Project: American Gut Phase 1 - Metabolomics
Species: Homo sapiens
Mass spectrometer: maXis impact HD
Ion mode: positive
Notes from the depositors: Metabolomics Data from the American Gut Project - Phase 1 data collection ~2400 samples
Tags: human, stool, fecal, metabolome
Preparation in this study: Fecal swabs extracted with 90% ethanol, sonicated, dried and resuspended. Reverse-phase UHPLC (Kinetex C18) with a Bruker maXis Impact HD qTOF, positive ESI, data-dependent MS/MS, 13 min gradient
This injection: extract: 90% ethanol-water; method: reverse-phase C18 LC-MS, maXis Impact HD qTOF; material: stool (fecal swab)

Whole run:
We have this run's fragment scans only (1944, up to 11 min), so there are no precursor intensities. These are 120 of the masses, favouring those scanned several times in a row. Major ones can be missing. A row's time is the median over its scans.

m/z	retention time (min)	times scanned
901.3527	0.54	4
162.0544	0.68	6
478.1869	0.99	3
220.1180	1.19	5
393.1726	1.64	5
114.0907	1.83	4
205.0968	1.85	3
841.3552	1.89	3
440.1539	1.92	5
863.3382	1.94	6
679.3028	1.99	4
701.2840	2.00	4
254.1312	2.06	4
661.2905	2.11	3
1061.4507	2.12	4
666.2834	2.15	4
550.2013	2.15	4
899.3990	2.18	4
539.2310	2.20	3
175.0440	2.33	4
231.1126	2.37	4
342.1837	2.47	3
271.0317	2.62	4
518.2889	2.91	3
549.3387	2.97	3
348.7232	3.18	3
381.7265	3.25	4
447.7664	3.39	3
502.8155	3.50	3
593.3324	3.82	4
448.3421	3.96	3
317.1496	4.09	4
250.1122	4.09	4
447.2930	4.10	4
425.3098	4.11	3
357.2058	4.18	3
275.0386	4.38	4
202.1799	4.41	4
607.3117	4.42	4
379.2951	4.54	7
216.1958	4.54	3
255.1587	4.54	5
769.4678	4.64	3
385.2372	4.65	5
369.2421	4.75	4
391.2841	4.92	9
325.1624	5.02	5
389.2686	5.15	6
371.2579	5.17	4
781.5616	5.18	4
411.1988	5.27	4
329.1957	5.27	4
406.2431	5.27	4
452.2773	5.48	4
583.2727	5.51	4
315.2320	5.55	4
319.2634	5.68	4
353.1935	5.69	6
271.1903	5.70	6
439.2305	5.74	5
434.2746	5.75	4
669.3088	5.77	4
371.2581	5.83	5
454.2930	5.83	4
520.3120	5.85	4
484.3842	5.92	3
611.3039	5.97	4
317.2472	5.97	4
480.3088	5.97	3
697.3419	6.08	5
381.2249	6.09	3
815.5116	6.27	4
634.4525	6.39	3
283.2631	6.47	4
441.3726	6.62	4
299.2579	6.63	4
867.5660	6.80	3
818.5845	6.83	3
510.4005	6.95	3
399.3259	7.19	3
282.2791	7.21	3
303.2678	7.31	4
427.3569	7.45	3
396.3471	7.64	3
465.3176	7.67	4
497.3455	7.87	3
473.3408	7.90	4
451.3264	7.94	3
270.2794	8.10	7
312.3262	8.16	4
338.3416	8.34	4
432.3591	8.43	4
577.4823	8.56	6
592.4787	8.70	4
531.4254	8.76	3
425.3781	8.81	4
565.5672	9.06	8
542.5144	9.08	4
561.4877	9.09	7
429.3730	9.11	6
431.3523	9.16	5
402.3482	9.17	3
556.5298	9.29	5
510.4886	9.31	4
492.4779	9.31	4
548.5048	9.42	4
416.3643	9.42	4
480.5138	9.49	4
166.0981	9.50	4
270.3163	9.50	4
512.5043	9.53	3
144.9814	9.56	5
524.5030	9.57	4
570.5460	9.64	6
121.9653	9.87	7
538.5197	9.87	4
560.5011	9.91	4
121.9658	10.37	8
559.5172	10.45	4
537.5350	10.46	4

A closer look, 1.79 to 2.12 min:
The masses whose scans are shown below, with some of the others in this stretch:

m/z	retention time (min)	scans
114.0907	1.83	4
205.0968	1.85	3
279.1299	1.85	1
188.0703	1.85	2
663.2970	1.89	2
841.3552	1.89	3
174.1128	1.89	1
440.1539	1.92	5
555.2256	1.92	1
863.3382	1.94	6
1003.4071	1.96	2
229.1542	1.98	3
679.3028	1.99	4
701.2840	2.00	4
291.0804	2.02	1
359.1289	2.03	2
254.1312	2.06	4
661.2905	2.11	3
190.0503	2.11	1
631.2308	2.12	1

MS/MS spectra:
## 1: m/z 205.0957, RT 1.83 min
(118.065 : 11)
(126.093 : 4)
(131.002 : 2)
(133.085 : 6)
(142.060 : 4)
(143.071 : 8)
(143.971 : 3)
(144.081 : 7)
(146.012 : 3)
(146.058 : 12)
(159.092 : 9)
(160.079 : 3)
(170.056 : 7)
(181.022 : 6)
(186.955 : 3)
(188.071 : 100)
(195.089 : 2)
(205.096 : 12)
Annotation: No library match. Formula: undetermined. By mass alone: 159.092 C10H11N2+, 144.081 C10H10N+, 118.065 C8H8N+.

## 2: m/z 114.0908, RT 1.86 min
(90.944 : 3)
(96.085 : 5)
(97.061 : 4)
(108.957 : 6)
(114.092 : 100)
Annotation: Best ion formula, uncertain: C6H12NO+. A better scan would help confirm this.

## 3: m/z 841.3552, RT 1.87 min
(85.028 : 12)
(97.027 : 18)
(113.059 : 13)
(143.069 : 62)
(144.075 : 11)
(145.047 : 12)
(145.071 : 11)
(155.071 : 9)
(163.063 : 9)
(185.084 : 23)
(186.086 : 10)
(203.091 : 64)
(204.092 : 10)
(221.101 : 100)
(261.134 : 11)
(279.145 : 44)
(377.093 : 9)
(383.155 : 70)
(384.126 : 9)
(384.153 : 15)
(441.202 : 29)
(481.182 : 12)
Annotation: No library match. Formula: undetermined. By mass alone: 113.059 C6H9O2+, 85.028 C4H5O2+.

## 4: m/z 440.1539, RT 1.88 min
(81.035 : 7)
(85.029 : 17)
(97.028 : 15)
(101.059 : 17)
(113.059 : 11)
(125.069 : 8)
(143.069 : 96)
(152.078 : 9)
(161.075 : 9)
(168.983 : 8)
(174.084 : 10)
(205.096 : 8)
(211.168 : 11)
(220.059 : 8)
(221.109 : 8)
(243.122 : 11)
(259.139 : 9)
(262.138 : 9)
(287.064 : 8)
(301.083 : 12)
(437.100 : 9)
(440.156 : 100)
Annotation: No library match. Formula: undetermined. By mass alone: 113.059 C6H9O2+, 101.059 C5H9O2+, 85.029 C4H5O2+.

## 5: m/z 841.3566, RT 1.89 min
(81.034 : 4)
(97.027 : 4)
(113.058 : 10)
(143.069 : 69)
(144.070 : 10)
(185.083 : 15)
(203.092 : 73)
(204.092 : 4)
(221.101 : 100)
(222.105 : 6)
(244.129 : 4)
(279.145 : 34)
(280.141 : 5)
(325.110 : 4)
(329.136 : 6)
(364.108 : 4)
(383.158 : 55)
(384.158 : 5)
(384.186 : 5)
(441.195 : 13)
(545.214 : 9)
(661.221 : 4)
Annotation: Ion C33H61O24+, likely [M+H]+ of C33H60O24; structure open. Confidence 0.75.
Fragment ions:
- 97.027 C5H5O2+
- 143.069 C7H11O3+
- 203.092 C9H15O5+
- 221.101 C9H17O6+
- 329.136 C19H21O5+
- 441.195 C18H33O12+

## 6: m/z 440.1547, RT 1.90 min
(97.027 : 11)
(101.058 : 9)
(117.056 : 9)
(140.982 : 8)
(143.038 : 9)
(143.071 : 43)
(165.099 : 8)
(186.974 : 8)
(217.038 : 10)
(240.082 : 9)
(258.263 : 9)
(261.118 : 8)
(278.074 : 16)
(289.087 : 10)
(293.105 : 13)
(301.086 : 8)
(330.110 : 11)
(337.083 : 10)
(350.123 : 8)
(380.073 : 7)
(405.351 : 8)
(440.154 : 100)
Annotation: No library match. Formula: undetermined. By mass alone: 143.071 C7H11O3+.

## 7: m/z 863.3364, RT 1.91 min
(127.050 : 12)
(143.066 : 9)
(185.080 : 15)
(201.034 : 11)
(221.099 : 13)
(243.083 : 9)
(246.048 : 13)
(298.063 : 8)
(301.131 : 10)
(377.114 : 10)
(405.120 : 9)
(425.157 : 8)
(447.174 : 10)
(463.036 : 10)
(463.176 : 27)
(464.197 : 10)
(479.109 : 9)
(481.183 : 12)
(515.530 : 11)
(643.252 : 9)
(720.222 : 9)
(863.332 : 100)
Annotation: Comes out with scan 5, and the two masses fit one molecule, C33H60O24, as [M+H]+ there and [M+Na]+ here. The ion is then C33H60NaO24+.

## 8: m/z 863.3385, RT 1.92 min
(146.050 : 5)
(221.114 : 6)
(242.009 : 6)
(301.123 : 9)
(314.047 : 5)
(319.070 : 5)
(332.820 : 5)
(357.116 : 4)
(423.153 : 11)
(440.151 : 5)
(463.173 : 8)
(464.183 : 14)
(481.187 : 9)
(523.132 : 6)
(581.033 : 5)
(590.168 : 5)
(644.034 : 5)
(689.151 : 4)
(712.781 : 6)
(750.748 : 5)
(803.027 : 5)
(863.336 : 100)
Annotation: Comes out with scan 5, and the two masses fit one molecule, C33H60O24, as [M+H]+ there and [M+Na]+ here. The ion is then C33H60NaO24+.

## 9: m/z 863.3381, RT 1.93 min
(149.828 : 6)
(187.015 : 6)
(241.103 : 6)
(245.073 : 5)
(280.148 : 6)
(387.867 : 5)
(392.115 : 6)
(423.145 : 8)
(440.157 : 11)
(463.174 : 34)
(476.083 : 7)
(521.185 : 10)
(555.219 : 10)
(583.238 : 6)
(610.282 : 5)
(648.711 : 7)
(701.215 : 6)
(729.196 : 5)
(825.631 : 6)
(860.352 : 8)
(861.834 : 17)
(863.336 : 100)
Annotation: Elutes with scan 5, and together they fit one molecule, C33H60O24, as [M+H]+ there and [M+Na]+ here. So this ion is probably C33H60NaO24+.

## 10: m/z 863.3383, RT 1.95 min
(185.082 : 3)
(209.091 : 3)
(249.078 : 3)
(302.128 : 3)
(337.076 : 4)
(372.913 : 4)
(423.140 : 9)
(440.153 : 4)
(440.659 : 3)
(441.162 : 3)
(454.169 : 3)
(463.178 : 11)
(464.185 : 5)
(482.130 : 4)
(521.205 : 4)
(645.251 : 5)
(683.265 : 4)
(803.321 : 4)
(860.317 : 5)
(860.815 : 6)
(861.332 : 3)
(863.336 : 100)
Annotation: Appears at about the same time as scan 5, and together they fit one molecule, C33H60O24, as [M+H]+ there and [M+Na]+ here. The ion is then C33H60NaO24+.

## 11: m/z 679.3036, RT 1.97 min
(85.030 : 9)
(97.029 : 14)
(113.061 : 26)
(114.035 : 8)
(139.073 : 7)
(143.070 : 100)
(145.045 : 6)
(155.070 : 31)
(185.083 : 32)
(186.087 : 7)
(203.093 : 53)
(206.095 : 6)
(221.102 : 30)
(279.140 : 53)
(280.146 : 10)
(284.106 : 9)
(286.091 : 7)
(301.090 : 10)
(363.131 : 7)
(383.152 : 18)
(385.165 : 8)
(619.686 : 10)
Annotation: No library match. Formula: undetermined. By mass alone: 155.070 C8H11O3+, 97.029 C5H5O2+.

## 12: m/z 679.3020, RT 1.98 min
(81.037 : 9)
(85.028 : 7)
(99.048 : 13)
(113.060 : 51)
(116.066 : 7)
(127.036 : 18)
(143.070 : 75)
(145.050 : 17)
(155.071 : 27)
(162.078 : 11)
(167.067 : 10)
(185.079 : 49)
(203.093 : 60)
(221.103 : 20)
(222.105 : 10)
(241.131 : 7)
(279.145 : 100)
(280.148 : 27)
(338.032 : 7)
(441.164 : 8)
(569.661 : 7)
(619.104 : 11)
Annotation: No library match. Formula: undetermined. By mass alone: 143.070 C7H11O3+, 85.028 C4H5O2+.

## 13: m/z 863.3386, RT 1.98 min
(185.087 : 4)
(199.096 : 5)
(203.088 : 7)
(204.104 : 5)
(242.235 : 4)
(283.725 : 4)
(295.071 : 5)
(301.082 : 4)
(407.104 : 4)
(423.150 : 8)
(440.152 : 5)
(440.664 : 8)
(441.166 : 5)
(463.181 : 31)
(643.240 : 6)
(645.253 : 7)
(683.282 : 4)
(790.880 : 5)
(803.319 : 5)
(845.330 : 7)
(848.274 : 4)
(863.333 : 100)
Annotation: Comes out with scan 5, and the two masses fit one molecule, C33H60O24, as [M+H]+ there and [M+Na]+ here. So this ion is probably C33H60NaO24+.
Fragment ions:
- 199.096 C10H15O4+
- 203.088 C7H16NaO5+
- 423.150 C17H27O12+
- 463.181 C20H31O12+
- 645.253 C24H46NaO18+
- 803.319 C33H55O22+
- 863.333 precursor

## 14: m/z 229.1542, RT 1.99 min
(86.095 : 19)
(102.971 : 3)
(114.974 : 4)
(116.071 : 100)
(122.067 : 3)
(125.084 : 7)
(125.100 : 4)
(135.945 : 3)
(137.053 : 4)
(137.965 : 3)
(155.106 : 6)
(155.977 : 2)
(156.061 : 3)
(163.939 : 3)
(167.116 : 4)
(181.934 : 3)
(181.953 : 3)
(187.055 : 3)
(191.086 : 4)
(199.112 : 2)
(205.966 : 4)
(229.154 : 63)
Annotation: Ion formula C11H21N2O3+; adduct and structure open. A better scan would help confirm this.

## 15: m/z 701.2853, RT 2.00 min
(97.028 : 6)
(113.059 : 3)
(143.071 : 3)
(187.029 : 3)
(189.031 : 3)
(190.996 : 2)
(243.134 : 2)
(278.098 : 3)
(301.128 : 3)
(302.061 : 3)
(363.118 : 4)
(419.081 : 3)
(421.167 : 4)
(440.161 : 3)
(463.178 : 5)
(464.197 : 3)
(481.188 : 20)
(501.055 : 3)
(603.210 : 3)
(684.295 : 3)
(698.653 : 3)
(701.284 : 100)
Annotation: Ion C27H50NaO19+, likely [M+Na]+ of C27H50O19; structure open. This ion alone may not settle the call. Confidence 0.79.
Fragment ions:
- 97.028 C5H5O2+
- 113.059 C6H9O2+
- 301.128 C14H21O7+
- 421.167 C16H30NaO11+
- 463.178 C18H32NaO12+
- 701.284 precursor

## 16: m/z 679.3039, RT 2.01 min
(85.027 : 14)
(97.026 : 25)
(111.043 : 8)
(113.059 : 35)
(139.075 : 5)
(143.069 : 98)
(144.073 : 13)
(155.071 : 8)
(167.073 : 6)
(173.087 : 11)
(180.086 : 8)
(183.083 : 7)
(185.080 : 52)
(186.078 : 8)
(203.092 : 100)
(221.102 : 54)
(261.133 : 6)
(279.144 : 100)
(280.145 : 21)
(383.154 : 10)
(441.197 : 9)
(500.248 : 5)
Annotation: Appears at about the same time as scan 15, and together they fit one molecule, C27H50O19, as [M+Na]+ there and [M+H]+ here. The ion is then C27H51O19+.
Fragment ions:
- 85.027 C4H5O2+
- 111.043 C6H7O2+
- 113.059 C6H9O2+
- 139.075 C8H11O2+
- 143.069 C7H11O3+
- 185.080 C9H13O4+
- 261.133 C12H21O6+
- 279.144 C12H23O7+
- 383.154 C15H27O11+
- 441.197 C18H33O12+

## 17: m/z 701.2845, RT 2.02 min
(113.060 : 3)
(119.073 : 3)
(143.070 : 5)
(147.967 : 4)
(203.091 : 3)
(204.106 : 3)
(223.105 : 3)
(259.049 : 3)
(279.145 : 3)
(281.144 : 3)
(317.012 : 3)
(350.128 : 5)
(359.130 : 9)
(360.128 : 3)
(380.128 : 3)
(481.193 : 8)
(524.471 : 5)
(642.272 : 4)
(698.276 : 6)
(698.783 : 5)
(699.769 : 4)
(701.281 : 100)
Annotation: Best ion formula, uncertain: C27H50NaO19+. This ion alone may not settle the call.

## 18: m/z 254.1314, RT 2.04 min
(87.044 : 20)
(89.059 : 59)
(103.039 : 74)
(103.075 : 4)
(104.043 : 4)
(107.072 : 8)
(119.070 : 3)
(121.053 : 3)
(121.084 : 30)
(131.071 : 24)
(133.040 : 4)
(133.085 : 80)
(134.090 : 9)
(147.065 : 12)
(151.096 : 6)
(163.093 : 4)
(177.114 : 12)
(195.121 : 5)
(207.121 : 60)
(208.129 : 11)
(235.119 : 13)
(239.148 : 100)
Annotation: Probably not a sample metabolite as such: magnesium adduct ion, MgC8H21N3O3Na+. Confidence 0.52.

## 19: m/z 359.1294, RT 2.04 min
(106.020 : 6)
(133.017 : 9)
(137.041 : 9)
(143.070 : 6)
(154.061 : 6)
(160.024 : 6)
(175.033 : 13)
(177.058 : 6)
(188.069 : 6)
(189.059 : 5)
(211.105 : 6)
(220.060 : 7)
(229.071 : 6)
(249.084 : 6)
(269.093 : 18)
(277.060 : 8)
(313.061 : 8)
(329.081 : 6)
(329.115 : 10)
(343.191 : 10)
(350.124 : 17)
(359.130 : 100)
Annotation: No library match. Formula: undetermined. By mass alone: 143.070 C7H11O3+.

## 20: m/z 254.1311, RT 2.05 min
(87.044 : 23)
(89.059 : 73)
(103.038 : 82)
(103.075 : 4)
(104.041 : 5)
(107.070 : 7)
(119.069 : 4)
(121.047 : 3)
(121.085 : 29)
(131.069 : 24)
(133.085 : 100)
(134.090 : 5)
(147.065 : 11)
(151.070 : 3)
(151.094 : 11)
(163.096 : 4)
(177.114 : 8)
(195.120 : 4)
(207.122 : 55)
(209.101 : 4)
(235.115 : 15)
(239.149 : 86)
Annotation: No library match. Formula: undetermined.

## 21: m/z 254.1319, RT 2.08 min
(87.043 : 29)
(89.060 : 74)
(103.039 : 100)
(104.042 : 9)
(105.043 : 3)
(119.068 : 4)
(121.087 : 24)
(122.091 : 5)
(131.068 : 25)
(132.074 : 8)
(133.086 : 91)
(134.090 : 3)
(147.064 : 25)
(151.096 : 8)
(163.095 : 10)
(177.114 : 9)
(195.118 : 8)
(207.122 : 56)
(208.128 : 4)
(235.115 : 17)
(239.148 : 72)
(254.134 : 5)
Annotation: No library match. Formula: undetermined. By mass alone: 87.043 C4H7O2+.

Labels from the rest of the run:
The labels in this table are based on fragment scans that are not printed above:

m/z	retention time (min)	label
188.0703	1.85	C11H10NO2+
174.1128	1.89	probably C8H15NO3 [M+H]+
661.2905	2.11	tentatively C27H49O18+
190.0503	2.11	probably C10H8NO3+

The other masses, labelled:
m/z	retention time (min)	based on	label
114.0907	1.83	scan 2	tentatively C6H12NO+
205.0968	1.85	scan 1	unknown
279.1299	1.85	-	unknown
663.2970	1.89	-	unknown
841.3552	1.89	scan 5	probably C33H60O24 [M+H]+
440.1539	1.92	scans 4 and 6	unknown
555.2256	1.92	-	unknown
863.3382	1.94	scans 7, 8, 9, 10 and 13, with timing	probably [M+Na]+ of the molecule that gives 841.3552 (C33H60O24)
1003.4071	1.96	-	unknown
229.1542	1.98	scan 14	probably C11H21N2O3+
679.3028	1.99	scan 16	probably C27H50O19 [M+H]+
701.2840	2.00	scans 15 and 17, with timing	probably [M+Na]+ of the molecule that gives 679.3028 (C27H50O19)
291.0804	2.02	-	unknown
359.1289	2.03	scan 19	unknown
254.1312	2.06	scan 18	probably a magnesium adduct ion
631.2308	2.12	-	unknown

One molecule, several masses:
- At 1.89 min, 2 masses probably come from one molecule, C33H60O24: 841.3552 [M+H]+ and 863.3382 [M+Na]+.
- At 1.99 min, 2 masses probably come from one molecule, C27H50O19: 679.3028 [M+H]+ and 701.2840 [M+Na]+.